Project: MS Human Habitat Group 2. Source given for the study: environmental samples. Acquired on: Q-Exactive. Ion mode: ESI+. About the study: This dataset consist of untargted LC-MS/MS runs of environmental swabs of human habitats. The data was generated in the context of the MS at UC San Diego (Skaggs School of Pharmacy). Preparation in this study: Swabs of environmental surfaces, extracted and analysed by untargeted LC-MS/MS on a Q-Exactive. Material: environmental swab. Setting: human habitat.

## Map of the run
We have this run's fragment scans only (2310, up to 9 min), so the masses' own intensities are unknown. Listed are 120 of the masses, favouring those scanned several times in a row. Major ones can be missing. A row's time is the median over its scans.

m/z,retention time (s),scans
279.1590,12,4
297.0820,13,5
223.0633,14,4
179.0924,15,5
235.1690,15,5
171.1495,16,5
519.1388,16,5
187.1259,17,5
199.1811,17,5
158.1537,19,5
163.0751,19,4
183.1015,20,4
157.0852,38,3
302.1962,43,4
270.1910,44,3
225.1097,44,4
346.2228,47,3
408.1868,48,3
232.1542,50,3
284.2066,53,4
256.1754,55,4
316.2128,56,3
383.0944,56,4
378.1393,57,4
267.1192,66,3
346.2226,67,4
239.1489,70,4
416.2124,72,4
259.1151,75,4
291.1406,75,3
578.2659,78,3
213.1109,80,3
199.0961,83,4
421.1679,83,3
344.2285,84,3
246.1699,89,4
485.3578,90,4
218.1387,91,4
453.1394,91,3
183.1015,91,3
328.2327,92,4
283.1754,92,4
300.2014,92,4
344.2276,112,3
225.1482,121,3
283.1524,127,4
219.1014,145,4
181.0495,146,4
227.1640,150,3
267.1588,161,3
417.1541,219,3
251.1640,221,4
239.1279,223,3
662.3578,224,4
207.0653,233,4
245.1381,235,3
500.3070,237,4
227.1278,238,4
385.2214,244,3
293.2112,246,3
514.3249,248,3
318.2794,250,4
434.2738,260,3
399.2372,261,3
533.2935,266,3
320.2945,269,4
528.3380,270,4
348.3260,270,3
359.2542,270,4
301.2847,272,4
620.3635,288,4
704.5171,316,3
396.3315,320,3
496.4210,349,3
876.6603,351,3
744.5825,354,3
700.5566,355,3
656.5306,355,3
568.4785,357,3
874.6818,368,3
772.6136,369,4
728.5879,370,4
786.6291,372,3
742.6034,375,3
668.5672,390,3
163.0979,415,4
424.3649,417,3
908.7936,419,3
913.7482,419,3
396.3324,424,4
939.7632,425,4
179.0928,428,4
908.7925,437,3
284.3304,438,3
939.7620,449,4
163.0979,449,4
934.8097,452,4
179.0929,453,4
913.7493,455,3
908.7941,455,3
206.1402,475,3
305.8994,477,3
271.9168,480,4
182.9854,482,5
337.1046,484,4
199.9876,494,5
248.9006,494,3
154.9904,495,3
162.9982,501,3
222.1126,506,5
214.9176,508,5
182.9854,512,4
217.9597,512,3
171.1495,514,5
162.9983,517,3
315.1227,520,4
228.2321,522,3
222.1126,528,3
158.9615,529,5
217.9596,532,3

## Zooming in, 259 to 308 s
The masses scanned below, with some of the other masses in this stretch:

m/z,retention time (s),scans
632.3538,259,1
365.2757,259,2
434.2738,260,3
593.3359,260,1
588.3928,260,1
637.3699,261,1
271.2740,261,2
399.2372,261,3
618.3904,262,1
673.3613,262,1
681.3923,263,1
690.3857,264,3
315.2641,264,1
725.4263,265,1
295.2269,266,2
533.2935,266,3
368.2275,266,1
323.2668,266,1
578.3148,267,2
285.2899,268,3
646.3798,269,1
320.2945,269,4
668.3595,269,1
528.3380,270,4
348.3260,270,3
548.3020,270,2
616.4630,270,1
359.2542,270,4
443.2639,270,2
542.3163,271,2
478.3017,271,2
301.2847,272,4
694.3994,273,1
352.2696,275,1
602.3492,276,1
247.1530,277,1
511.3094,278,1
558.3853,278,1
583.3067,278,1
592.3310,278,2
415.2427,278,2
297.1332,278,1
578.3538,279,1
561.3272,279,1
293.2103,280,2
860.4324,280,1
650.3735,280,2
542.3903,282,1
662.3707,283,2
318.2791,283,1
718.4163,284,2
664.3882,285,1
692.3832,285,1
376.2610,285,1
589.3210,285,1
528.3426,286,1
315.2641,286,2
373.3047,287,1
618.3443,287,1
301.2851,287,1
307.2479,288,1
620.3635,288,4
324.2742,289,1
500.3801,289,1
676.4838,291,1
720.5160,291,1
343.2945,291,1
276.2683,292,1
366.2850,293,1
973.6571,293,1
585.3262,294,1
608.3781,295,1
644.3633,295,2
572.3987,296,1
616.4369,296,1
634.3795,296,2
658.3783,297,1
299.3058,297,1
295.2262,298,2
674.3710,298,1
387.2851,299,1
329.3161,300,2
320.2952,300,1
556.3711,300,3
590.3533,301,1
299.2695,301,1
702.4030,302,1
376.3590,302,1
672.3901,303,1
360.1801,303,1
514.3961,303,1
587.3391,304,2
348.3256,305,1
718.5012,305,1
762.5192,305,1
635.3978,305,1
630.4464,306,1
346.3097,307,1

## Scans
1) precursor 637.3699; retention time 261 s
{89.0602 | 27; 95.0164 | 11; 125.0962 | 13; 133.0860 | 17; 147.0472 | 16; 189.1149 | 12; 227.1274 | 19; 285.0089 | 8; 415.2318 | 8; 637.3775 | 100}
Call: Fragments with one fitting formula: 125.0962 C8H13O+, 89.0602 C4H9O2+. No formula scored well. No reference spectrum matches.

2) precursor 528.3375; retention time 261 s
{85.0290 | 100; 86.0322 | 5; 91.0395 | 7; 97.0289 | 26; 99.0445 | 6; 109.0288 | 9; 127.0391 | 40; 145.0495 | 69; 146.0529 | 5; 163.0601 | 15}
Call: [M+NH4]+ of C24H46O11; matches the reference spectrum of CCCCCCCCCCCCOC1OC(CO)C(OC2OC(CO)C(O)C(O)C2O)C(O)C1O. Chain, branch and double-bond positions are not determined. Compound class: Lipids and lipid-like molecules / Fatty Acyls.
Peaks: m/z 163.0601 C6H11O5+; m/z 145.0495 C6H9O4+; m/z 127.0391 C6H7O3+; m/z 109.0288 C6H5O2+; m/z 99.0445 C5H7O2+; m/z 97.0289 C5H5O2+; m/z 91.0395 C3H7O3+; m/z 85.0290 C4H5O2+

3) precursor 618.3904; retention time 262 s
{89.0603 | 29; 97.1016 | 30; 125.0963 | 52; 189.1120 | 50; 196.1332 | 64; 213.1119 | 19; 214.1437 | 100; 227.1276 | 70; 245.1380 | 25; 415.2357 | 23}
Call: Fragments with one fitting formula: 125.0963 C8H13O+, 97.1016 C7H13+, 89.0603 C4H9O2+. No formula scored well. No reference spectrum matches.

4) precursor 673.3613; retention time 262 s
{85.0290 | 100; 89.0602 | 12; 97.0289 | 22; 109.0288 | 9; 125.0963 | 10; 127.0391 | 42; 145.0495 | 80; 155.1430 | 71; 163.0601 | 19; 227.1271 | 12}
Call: Ion C30H57O16+, likely [M+H]+ of C30H56O16; structure open. (p = 0.76).
Peaks: m/z 227.1271 C12H19O4+; m/z 163.0601 C6H11O5+; m/z 155.1430 C10H19O+; m/z 145.0495 C6H9O4+; m/z 127.0391 C6H7O3+; m/z 125.0963 C8H13O+; m/z 109.0288 C6H5O2+; m/z 97.0289 C5H5O2+; m/z 89.0602 C4H9O2+; m/z 85.0290 C4H5O2+

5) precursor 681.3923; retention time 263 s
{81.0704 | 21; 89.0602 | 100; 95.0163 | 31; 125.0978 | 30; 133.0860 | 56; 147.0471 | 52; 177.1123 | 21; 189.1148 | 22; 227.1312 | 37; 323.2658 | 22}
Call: Fragments with one fitting formula: 89.0602 C4H9O2+, 81.0704 C6H9+. No formula scored well. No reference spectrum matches.

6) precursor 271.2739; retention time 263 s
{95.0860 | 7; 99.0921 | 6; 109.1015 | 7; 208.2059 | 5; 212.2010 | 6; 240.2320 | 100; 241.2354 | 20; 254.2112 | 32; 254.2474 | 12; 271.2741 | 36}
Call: Ion C16H35N2O+, likely [M+H]+ of C16H34N2O; structure open. (p = 0.97).
Structure candidates for C16H34N2O [M+H]+, most likely first: N-[3-(methylamino)propyl]dodecanamide, CCCCCCCCCCCC(=O)NCCCNC, p=0.25; none of these, p=0.75
Peaks: m/z 271.2741 C16H35N2O+ precursor; m/z 254.2474 C16H32NO+ (NH3 lost); m/z 240.2320 C15H30NO+ (CH5N lost); m/z 212.2010 C13H26NO+ (C3H9N lost); m/z 208.2059 C14H26N+; m/z 109.1015 C8H13+; m/z 99.0921 C5H11N2+; m/z 95.0860 C7H11+

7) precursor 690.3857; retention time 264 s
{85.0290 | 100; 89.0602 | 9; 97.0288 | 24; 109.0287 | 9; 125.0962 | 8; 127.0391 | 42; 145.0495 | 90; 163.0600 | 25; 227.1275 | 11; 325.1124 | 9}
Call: Appears at about the same time as scan 4, and together they fit one molecule, C30H56O16, as [M+H]+ there and [M+NH4]+ here. Tentatively CCCCCCCCCCCCOC1OC(CO)C(OC2OC(CO)C(OC3OC(CO)C(O)C(O)C3O)C(O)C2O)C(O)C1O or a related isomer (C30H56O16, [M+NH4]+). (p = 0.52).
Structure candidates for C30H56O16 [M+NH4]+, most likely first: CCCCCCCCCCCCOC1OC(CO)C(OC2OC(CO)C(OC3OC(CO)C(O)C(O)C3O)C(O)C2O)C(O)C1O, p=0.20; CCCCCCCCCCCCOC1OC(CO)C(O)C(OC2OC(CO)C(O)C(OC3OC(CO)C(O)C(O)C3O)C2O)C1O, p=0.06; none of these, p=0.74
Peaks: m/z 325.1124 C12H21O10+; m/z 227.1275 C12H19O4+; m/z 163.0600 C6H11O5+; m/z 145.0495 C6H9O4+; m/z 127.0391 C6H7O3+; m/z 125.0962 C8H13O+; m/z 109.0287 C6H5O2+; m/z 97.0288 C5H5O2+; m/z 89.0602 C4H9O2+; m/z 85.0290 C4H5O2+

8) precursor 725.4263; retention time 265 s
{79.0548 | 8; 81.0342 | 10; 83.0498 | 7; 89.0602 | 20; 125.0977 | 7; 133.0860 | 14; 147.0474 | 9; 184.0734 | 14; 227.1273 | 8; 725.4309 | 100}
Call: Fragments with one fitting formula: 89.0602 C4H9O2+, 83.0498 C5H7O+, 81.0342 C5H5O+, 79.0548 C6H7+. No formula scored well. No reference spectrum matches.

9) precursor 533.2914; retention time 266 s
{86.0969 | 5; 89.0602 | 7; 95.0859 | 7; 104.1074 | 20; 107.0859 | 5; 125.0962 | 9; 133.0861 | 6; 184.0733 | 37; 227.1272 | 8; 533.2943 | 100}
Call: Elutes with scan 2, and the two masses fit one molecule, C24H46O11, as [M+NH4]+ there and [M+Na]+ here. Without that clue: Fragments with one fitting formula: 125.0962 C8H13O+, 107.0859 C8H11+, 104.1074 C5H14NO+, 95.0859 C7H11+, 89.0602 C4H9O2+, 86.0969 C5H12N+. No formula scored well. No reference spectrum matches.

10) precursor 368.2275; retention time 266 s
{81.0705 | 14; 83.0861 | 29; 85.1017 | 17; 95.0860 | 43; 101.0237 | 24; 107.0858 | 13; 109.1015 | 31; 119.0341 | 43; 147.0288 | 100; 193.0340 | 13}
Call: Ion C16H34NO8+, likely [M+NH4]+ of C16H30O8; structure open. (p = 0.79).
Peaks: m/z 193.0340 C6H9O7+; m/z 147.0288 C5H7O5+; m/z 119.0341 C4H7O4+; m/z 109.1015 C8H13+; m/z 107.0858 C8H11+; m/z 101.0237 C4H5O3+; m/z 95.0860 C7H11+; m/z 85.1017 C6H13+; m/z 83.0861 C6H11+; m/z 81.0705 C6H9+

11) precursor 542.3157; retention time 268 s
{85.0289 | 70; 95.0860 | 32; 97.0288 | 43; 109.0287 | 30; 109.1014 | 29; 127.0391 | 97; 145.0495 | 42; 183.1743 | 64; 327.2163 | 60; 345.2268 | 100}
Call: Ion C24H48NO12+, likely [M+NH4]+ of C24H44O12; structure open. (p = 1.00).
Peaks: m/z 345.2268 C18H33O6+; m/z 183.1743 C12H23O+; m/z 145.0495 C6H9O4+; m/z 127.0391 C6H7O3+; m/z 109.1014 C8H13+; m/z 109.0287 C6H5O2+; m/z 97.0288 C5H5O2+; m/z 95.0860 C7H11+; m/z 85.0289 C4H5O2+

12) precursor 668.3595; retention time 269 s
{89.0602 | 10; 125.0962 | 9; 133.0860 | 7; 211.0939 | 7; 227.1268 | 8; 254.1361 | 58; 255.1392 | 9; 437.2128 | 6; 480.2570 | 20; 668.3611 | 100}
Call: Ion C32H55NNaO12+, likely [M+Na]+ of C32H55NO12; structure open. This ion alone may not settle the call. (p = 0.87).
Peaks: m/z 668.3611 C32H55NNaO12+ precursor; m/z 480.2570 C23H39NNaO8+; m/z 254.1361 C11H21NNaO4+; m/z 211.0939 C9H16NaO4+; m/z 125.0962 C8H13O+; m/z 89.0602 C4H9O2+

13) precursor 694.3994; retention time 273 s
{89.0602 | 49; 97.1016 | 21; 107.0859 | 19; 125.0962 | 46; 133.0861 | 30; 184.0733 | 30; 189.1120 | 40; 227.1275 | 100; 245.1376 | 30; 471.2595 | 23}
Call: Ion C33H60NO14+, likely [M+NH4]+ of C33H56O14; structure open. (p = 0.91).
Peaks: m/z 471.2595 C24H39O9+; m/z 245.1376 C12H21O5+; m/z 227.1275 C12H19O4+; m/z 189.1120 C9H17O4+; m/z 125.0962 C8H13O+; m/z 107.0859 C8H11+; m/z 97.1016 C7H13+; m/z 89.0602 C4H9O2+

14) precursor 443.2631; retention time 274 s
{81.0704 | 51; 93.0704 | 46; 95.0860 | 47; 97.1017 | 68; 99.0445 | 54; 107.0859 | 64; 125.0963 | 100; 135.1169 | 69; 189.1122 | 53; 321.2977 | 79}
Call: Composition C23H39O8+; not identified further. Possibly formed in the source. (p = 0.99).
Peaks: m/z 189.1122 C9H17O4+; m/z 135.1169 C10H15+; m/z 125.0963 C8H13O+; m/z 107.0859 C8H11+; m/z 99.0445 C5H7O2+; m/z 97.1017 C7H13+; m/z 95.0860 C7H11+; m/z 93.0704 C7H9+; m/z 81.0704 C6H9+

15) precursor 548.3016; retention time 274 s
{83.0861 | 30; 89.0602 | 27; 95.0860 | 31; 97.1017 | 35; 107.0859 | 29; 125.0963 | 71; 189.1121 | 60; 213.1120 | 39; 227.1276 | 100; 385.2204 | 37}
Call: Fragments with one fitting formula: 125.0963 C8H13O+, 107.0859 C8H11+, 97.1017 C7H13+, 95.0860 C7H11+, 89.0602 C4H9O2+, 83.0861 C6H11+. No formula scored well. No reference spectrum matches.

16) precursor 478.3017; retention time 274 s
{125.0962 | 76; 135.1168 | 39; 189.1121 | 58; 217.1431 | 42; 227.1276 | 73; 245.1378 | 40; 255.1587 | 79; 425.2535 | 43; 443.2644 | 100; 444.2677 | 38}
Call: Composition C23H44NO9+; not identified further. (p = 1.00). Likely class: Glycerolipids.
Peaks: m/z 443.2644 C23H39O8+ (H2O + NH3 lost); m/z 425.2535 C23H37O7+ (2 H2O + NH3 lost); m/z 255.1587 C14H23O4+; m/z 245.1378 C12H21O5+; m/z 227.1276 C12H19O4+; m/z 217.1431 C11H21O4+; m/z 189.1121 C9H17O4+; m/z 135.1168 C10H15+; m/z 125.0962 C8H13O+

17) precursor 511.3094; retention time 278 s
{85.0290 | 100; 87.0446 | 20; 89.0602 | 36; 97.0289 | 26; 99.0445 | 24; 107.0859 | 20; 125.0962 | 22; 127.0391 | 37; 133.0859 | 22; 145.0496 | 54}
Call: Ion C24H47O11+, likely [M+H]+ of C24H46O11; structure open. (p = 0.86).
Peaks: m/z 145.0496 C6H9O4+; m/z 127.0391 C6H7O3+; m/z 125.0962 C8H13O+; m/z 107.0859 C8H11+; m/z 99.0445 C5H7O2+; m/z 97.0289 C5H5O2+; m/z 89.0602 C4H9O2+; m/z 87.0446 C4H7O2+; m/z 85.0290 C4H5O2+

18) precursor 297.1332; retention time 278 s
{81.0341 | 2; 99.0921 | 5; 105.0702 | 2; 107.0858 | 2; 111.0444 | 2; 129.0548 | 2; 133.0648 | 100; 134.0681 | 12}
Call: Ion C15H21O6+, likely [M+H]+ of C15H20O6; structure open. (p = 0.92).
Peaks: m/z 133.0648 C9H9O+

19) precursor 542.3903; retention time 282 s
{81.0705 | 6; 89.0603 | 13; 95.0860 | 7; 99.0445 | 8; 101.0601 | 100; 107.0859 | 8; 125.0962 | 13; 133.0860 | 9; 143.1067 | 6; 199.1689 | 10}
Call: Tentative composition C26H56NO10+. This spectrum alone may not be enough to confirm it. (p = 0.64).
Structure candidates for C26H52O10 [M+NH4]+, most likely first: CCCCCCCCCC(=O)OCCOCCOCCOCCOCCOCCOCCOCCO, p=0.37; none of these, p=0.63
Peaks: m/z 199.1689 C12H23O2+; m/z 143.1067 C8H15O2+; m/z 125.0962 C8H13O+; m/z 107.0859 C8H11+; m/z 101.0601 C5H9O2+; m/z 99.0445 C5H7O2+; m/z 95.0860 C7H11+; m/z 89.0603 C4H9O2+; m/z 81.0705 C6H9+

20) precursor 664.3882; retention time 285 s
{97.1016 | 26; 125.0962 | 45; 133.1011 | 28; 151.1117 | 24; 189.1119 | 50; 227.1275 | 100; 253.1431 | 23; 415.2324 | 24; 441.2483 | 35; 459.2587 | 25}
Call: Ion C32H58NO13+, likely [M+NH4]+ of C32H54O13; structure open. (p = 0.98).
Peaks: m/z 459.2587 C23H39O9+; m/z 441.2483 C23H37O8+; m/z 415.2324 C21H35O8+; m/z 253.1431 C14H21O4+; m/z 227.1275 C12H19O4+; m/z 189.1119 C9H17O4+; m/z 151.1117 C10H15O+; m/z 125.0962 C8H13O+; m/z 97.1016 C7H13+

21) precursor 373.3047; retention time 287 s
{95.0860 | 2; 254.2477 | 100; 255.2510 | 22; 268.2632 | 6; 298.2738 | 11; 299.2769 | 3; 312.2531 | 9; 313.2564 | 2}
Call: Ion C20H41N2O4+, likely [M+H]+ of C20H40N2O4; structure open. (p = 0.95). Likely class: Carboxylic acids and derivatives.
Structure candidates for C20H40N2O4 [M+H]+, most likely first: CCCCCCCCCCCCCC(=O)NCCN(CCO)CC(=O)O, p=0.51; none of these, p=0.49
Peaks: m/z 312.2531 C18H34NO3+ (C2H7NO lost); m/z 298.2738 C18H36NO2+ (C2H5NO2 lost); m/z 268.2632 C17H34NO+; m/z 254.2477 C16H32NO+

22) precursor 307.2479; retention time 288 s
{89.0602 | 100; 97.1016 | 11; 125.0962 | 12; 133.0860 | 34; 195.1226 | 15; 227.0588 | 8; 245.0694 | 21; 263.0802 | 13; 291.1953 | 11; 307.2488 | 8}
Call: Ion C16H35O5+, likely [M+H]+ of C16H34O5; structure open. (p = 0.93). Likely class: Organooxygen compounds.
Structure candidates for C16H34O5 [M+H]+, most likely first: CCCCCCCCOCCOCCOCCOCCO, p=0.43; 2-[2-[2-[2-(3-methylheptoxy)ethoxy]ethoxy]ethoxy]ethanol, CCCCC(C)CCOCCOCCOCCOCCO, p=0.03; 2-[2-[2-[2-(2-methylheptoxy)ethoxy]ethoxy]ethoxy]ethanol, CCCCCC(C)COCCOCCOCCOCCO, p=0.03; none of these, p=0.51
Peaks: m/z 307.2488 C16H35O5+ precursor; m/z 195.1226 C8H19O5+; m/z 125.0962 C8H13O+; m/z 97.1016 C7H13+; m/z 89.0602 C4H9O2+

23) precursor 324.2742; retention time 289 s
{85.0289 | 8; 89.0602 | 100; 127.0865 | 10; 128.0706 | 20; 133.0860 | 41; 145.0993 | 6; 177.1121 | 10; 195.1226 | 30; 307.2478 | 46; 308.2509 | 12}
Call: Comes out with scan 22, and together they fit one molecule, C16H34O5, as [M+H]+ there and [M+NH4]+ here. Tentatively CCCCCCCCOCCOCCOCCOCCO (C16H34O5, [M+NH4]+). (p = 0.68). Likely class: Organooxygen compounds.
Structure candidates for C16H34O5 [M+NH4]+, most likely first: CCCCCCCCOCCOCCOCCOCCO, p=0.68; none of these, p=0.32
Peaks: m/z 307.2478 C16H35O5+ (NH3 lost); m/z 195.1226 C8H19O5+; m/z 89.0602 C4H9O2+; m/z 85.0289 C4H5O2+

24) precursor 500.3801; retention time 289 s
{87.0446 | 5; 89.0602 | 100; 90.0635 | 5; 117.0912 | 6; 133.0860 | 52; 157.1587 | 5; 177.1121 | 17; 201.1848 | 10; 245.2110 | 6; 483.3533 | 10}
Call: Ion C24H54NO9+, likely [M+NH4]+ of C24H50O9; structure open. (p = 0.97). Likely class: Organooxygen compounds.
Structure candidates for C24H50O9 [M+NH4]+, most likely first: CCCCCCCCOCCOCCOCCOCCOCCOCCOCCOCCO, p=0.47; CCCCC(CC)COCCOCCOCCOCCOCCOCCOCCOCCO, p=0.05; none of these, p=0.48
Peaks: m/z 483.3533 C24H51O9+ (NH3 lost); m/z 245.2110 C14H29O3+; m/z 201.1848 C12H25O2+; m/z 157.1587 C10H21O+; m/z 117.0912 C6H13O2+; m/z 89.0602 C4H9O2+; m/z 87.0446 C4H7O2+

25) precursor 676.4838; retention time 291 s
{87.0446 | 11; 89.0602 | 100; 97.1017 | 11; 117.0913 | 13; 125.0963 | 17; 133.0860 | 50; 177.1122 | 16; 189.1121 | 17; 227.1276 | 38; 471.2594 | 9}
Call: Tentatively CCCCCCCCOCCOCCOCCOCCOCCOCCOCCOCCOCCOCCOCCOCCO or a related isomer (C32H66O13, [M+NH4]+). (p = 0.51). Likely class: Organooxygen compounds.
Structure candidates for C32H66O13 [M+NH4]+, most likely first: CCCCCCCCOCCOCCOCCOCCOCCOCCOCCOCCOCCOCCOCCOCCO, p=0.37; none of these, p=0.63
Peaks: m/z 227.1276 C12H19O4+; m/z 189.1121 C9H17O4+; m/z 125.0963 C8H13O+; m/z 117.0913 C6H13O2+; m/z 97.1017 C7H13+; m/z 89.0602 C4H9O2+; m/z 87.0446 C4H7O2+

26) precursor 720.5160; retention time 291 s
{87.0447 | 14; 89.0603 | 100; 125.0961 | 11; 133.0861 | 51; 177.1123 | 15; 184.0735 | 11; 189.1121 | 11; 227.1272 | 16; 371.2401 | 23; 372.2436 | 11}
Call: Fragments with one fitting formula: 125.0961 C8H13O+, 89.0603 C4H9O2+, 87.0447 C4H7O2+. Formula candidates: C40H70N3O8+, score 0.22. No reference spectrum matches.

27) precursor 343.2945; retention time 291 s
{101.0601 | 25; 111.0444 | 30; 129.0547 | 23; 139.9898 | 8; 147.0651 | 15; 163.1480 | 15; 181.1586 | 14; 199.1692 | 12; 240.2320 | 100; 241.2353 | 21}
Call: Tentative composition C19H39N2O3+. (p = 0.80).
Peaks: m/z 240.2320 C15H30NO+; m/z 199.1692 C12H23O2+; m/z 181.1586 C12H21O+; m/z 163.1480 C12H19+; m/z 129.0547 C6H9O3+; m/z 111.0444 C6H7O2+; m/z 101.0601 C5H9O2+

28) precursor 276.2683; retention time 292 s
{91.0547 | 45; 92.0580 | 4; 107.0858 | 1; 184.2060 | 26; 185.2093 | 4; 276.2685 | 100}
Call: Composition C19H34N+; not identified further. (p = 1.00).
Peaks: m/z 276.2685 C19H34N+ precursor; m/z 184.2060 C12H26N+ (C7H8 lost); m/z 91.0547 C7H7+

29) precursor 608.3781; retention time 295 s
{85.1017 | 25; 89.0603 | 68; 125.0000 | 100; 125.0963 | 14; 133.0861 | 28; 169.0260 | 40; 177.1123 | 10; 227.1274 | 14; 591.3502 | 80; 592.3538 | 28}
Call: Ion C26H59NO12P+, likely [M+NH4]+ of C26H55O12P; structure open. (p = 0.97). Likely class: Organic phosphoric acids and derivatives.
Structure candidates for C26H55O12P [M+NH4]+, most likely first: CCCCCCCCCCOCCOCCOCCOCCOCCOCCOCCOCCOP(=O)(O)O (in silico), p=0.13; none of these, p=0.87
Peaks: m/z 591.3502 C26H56O12P+ (NH3 lost); m/z 227.1274 C12H19O4+; m/z 169.0260 C4H10O5P+; m/z 125.0963 C8H13O+; m/z 125.0000 C2H6O4P+; m/z 89.0603 C4H9O2+; m/z 85.1017 C6H13+

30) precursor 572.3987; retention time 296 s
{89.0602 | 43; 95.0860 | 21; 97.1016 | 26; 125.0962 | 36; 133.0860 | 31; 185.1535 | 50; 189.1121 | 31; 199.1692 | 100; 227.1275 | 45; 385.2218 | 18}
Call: Ion C27H58NO11+, likely [M+NH4]+ of C27H54O11; structure open. (p = 0.95).
Peaks: m/z 227.1275 C12H19O4+; m/z 199.1692 C12H23O2+; m/z 189.1121 C9H17O4+; m/z 185.1535 C11H21O2+; m/z 125.0962 C8H13O+; m/z 97.1016 C7H13+; m/z 95.0860 C7H11+; m/z 89.0602 C4H9O2+

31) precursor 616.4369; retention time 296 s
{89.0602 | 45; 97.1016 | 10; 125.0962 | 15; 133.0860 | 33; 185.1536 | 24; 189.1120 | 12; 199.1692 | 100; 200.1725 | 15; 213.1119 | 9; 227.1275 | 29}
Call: Fragments with one fitting formula: 125.0962 C8H13O+, 97.1016 C7H13+, 89.0602 C4H9O2+. No formula scored well. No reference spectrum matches.

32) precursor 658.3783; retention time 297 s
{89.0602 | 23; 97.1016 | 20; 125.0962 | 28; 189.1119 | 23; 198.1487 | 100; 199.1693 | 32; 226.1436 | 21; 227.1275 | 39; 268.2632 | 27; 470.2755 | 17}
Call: The ion is best explained as C33H56NO12+.
Peaks: m/z 470.2755 C24H40NO8+; m/z 268.2632 C17H34NO+; m/z 227.1275 C12H19O4+; m/z 226.1436 C12H20NO3+; m/z 199.1693 C12H23O2+; m/z 198.1487 C11H20NO2+; m/z 189.1119 C9H17O4+; m/z 125.0962 C8H13O+; m/z 97.1016 C7H13+; m/z 89.0602 C4H9O2+

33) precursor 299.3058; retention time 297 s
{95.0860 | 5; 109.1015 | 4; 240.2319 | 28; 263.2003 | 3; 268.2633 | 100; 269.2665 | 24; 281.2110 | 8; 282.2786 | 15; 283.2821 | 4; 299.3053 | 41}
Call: Ion C18H39N2O+, likely [M+H]+ of C18H38N2O; structure open. (p = 0.99).
Peaks: m/z 299.3053 C18H39N2O+ precursor; m/z 282.2786 C18H36NO+ (NH3 lost); m/z 268.2633 C17H34NO+ (CH5N lost); m/z 240.2319 C15H30NO+ (C3H9N lost); m/z 95.0860 C7H11+

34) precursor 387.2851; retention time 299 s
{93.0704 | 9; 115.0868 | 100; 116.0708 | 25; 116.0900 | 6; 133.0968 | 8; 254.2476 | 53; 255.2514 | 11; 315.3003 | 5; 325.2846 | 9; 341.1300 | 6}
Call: Ion C20H39N2O5+, likely [M+H]+ of C20H38N2O5; structure open. (p = 0.96).
Structure candidates for C20H38N2O5 [M+H]+, most likely first: NCCCC(NC(=O)CCCCCCCCCCCCCC(=O)O)C(=O)O (in silico), p=0.10; 2-(16-aminohexadecanoylamino)butanedioic acid, NCCCCCCCCCCCCCCCC(=O)NC(CC(=O)O)C(=O)O, p=0.06; none of these, p=0.84
Peaks: m/z 325.2846 C19H37N2O2+ (CH2O3 lost); m/z 315.3003 C18H39N2O2+ (C2O3 lost); m/z 254.2476 C16H32NO+; m/z 116.0708 C5H10NO2+; m/z 115.0868 C5H11N2O+; m/z 93.0704 C7H9+

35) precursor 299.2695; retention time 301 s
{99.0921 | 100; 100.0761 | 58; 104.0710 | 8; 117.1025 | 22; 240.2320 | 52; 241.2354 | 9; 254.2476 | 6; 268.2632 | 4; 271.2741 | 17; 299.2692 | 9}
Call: Ion C17H35N2O2+, likely [M+H]+ of C17H34N2O2; structure open. (p = 0.94).
Structure candidates for C17H34N2O2 [M+H]+, most likely first: CCCCCCCCCCCC(=O)NCCCN(C)C=O (in silico), p=0.08; CCCCCCCCCCCC(=O)NCCCCNC=O (in silico), p=0.03; none of these, p=0.89
Peaks: m/z 299.2692 C17H35N2O2+ precursor; m/z 271.2741 C16H35N2O+ (CO lost); m/z 254.2476 C16H32NO+ (CH3NO lost); m/z 240.2320 C15H30NO+ (C2H5NO lost); m/z 117.1025 C5H13N2O+; m/z 104.0710 C4H10NO2+; m/z 100.0761 C5H10NO+; m/z 99.0921 C5H11N2+

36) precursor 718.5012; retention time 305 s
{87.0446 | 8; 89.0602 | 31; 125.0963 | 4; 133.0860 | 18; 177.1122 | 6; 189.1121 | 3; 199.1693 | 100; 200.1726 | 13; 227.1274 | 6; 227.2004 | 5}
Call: Formula candidates: C38H73NO9P+, score 0.74. Top candidate: [M+H]+ of C38H72NO9P. If C38H73NO9P+: peaks explained: 227.2004 C14H27O2+, 227.1274 C12H19O4+, 199.1693 C12H23O2+, 125.0963 C8H13O+, 87.0446 C4H7O2+. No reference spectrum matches.

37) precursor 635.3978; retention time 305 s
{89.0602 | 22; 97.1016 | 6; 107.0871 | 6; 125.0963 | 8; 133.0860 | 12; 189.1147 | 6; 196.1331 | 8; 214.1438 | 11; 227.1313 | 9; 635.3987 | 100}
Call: Fragments with one fitting formula: 125.0963 C8H13O+, 97.1016 C7H13+, 89.0602 C4H9O2+. No formula scored well. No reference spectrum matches.

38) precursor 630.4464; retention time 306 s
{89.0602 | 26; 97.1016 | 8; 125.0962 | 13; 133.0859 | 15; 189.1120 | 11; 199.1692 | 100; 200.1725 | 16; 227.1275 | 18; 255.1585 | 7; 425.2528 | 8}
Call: Fragments with one fitting formula: 125.0962 C8H13O+, 97.1016 C7H13+, 89.0602 C4H9O2+. No formula scored well. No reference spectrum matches.

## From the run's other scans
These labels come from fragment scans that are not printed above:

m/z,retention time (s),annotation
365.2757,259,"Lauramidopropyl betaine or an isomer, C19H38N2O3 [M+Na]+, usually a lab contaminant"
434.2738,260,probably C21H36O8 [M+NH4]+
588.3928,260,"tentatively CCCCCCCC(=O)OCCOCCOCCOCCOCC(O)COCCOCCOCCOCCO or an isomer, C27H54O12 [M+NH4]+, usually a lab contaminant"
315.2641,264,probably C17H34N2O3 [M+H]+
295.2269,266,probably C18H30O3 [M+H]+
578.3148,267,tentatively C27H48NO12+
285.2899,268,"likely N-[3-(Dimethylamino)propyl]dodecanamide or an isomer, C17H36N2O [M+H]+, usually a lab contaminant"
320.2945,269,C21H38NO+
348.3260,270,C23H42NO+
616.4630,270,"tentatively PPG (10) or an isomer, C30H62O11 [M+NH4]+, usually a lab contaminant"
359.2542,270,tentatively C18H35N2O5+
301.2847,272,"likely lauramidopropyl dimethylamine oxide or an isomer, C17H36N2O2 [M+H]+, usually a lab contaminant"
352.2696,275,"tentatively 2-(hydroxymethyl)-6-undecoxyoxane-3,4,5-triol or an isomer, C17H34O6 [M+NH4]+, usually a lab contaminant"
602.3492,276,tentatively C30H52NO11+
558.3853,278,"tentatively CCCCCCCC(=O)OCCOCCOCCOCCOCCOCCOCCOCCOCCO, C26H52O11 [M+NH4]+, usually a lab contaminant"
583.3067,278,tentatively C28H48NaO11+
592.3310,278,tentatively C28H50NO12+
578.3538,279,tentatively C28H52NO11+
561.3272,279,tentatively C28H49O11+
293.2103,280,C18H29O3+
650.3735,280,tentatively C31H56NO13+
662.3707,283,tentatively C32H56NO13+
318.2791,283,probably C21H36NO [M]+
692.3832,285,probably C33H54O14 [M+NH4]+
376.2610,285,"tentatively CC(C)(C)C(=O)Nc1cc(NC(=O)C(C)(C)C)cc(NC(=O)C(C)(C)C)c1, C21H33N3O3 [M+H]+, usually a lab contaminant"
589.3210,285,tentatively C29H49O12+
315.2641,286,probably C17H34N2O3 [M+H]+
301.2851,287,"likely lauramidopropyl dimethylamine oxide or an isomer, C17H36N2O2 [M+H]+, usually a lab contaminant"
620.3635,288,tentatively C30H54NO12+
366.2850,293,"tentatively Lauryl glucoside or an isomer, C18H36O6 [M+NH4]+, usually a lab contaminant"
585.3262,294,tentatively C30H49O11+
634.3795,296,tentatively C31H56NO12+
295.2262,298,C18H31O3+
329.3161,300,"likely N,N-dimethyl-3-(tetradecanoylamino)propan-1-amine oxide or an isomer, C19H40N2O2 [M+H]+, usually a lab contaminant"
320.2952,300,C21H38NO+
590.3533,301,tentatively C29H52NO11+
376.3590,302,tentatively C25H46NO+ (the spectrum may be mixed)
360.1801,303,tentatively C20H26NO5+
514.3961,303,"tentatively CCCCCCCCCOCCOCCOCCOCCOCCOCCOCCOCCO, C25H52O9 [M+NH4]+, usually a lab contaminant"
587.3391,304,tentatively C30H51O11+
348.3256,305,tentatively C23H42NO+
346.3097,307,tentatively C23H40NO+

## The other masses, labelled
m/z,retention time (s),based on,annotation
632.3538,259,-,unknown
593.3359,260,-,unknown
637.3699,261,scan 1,unknown
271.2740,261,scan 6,probably C16H34N2O [M+H]+
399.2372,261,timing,probably [M+H-H2O]+ of the molecule that gives 434.2738 (C21H36O8)
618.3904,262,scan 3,unknown
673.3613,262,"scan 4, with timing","probably [M+H]+ of the molecule that gives 690.3857 (C30H56O16), usually a lab contaminant"
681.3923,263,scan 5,unknown
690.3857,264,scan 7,"tentatively CCCCCCCCCCCCOC1OC(CO)C(OC2OC(CO)C(OC3OC(CO)C(O)C(O)C3O)C(O)C2O)C(O)C1O or an isomer, C30H56O16 [M+NH4]+, usually a lab contaminant"
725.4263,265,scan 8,unknown
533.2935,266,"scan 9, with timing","probably [M+Na]+ of the molecule that gives 528.3380 (C24H46O11), usually a lab contaminant"
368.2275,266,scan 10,probably C16H30O8 [M+NH4]+
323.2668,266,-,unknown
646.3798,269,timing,probably [M+H]+ of the molecule that gives 668.3595 (C32H55NO12)
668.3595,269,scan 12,probably C32H55NO12 [M+Na]+
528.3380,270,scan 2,"putatively CCCCCCCCCCCCOC1OC(CO)C(OC2OC(CO)C(O)C(O)C2O)C(O)C1O or an isomer, C24H46O11 [M+NH4]+, usually a lab contaminant"
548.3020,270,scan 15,unknown
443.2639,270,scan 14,C23H39O8+
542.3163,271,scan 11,probably C24H44O12 [M+NH4]+
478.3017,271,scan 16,C23H44NO9+
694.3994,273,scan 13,probably C33H56O14 [M+NH4]+
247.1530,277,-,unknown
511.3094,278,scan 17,probably C24H46O11 [M+H]+
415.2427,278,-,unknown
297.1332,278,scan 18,probably C15H20O6 [M+H]+
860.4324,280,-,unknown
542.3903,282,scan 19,tentatively C26H56NO10+
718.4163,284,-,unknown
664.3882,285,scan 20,probably C32H54O13 [M+NH4]+
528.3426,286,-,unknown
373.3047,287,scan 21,probably C20H40N2O4 [M+H]+
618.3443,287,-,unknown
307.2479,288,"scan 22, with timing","probably [M+H]+ of the molecule that gives 324.2742 (tentatively CCCCCCCCOCCOCCOCCOCCO), usually a lab contaminant"
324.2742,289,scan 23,"tentatively CCCCCCCCOCCOCCOCCOCCO, C16H34O5 [M+NH4]+, usually a lab contaminant"
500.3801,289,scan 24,"probably C24H50O9 [M+NH4]+, in a PEG-type series, so probably a contaminant"
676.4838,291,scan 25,"tentatively CCCCCCCCOCCOCCOCCOCCOCCOCCOCCOCCOCCOCCOCCOCCO or an isomer, C32H66O13 [M+NH4]+, usually a lab contaminant"
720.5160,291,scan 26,unknown
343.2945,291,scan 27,tentatively C19H39N2O3+
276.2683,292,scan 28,C19H34N+
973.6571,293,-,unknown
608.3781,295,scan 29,probably C26H55O12P [M+NH4]+
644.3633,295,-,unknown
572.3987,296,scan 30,probably C27H54O11 [M+NH4]+
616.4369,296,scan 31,unknown
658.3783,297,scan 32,C33H56NO12+
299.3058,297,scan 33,probably C18H38N2O [M+H]+
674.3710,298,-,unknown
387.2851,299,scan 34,probably C20H38N2O5 [M+H]+
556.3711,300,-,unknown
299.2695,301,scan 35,probably C17H34N2O2 [M+H]+
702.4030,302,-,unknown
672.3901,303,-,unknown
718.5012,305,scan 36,unknown
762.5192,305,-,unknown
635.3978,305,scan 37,unknown
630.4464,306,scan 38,unknown

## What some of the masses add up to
- At 260 s, 2 masses probably come from one molecule, C21H36O8: 434.2738 [M+NH4]+ and 399.2372 [M+H-H2O]+.
- At 264 s, 2 masses probably come from one molecule, tentatively CCCCCCCCCCCCOC1OC(CO)C(OC2OC(CO)C(OC3OC(CO)C(O)C(O)C3O)C(O)C2O)C(O)C1O or an isomer (C30H56O16), usually a lab contaminant: 690.3857 [M+NH4]+ and 673.3613 [M+H]+.
- At 269 s, 2 masses probably come from one molecule, C32H55NO12: 668.3595 [M+Na]+ and 646.3798 [M+H]+.
- At 270 s, 2 masses probably come from one molecule, putatively CCCCCCCCCCCCOC1OC(CO)C(OC2OC(CO)C(O)C(O)C2O)C(O)C1O or an isomer (C24H46O11), usually a lab contaminant: 528.3380 [M+NH4]+ and 533.2935 [M+Na]+.
- At 289 s, 2 masses probably come from one molecule, tentatively CCCCCCCCOCCOCCOCCOCCO (C16H34O5), usually a lab contaminant: 324.2742 [M+NH4]+ and 307.2479 [M+H]+.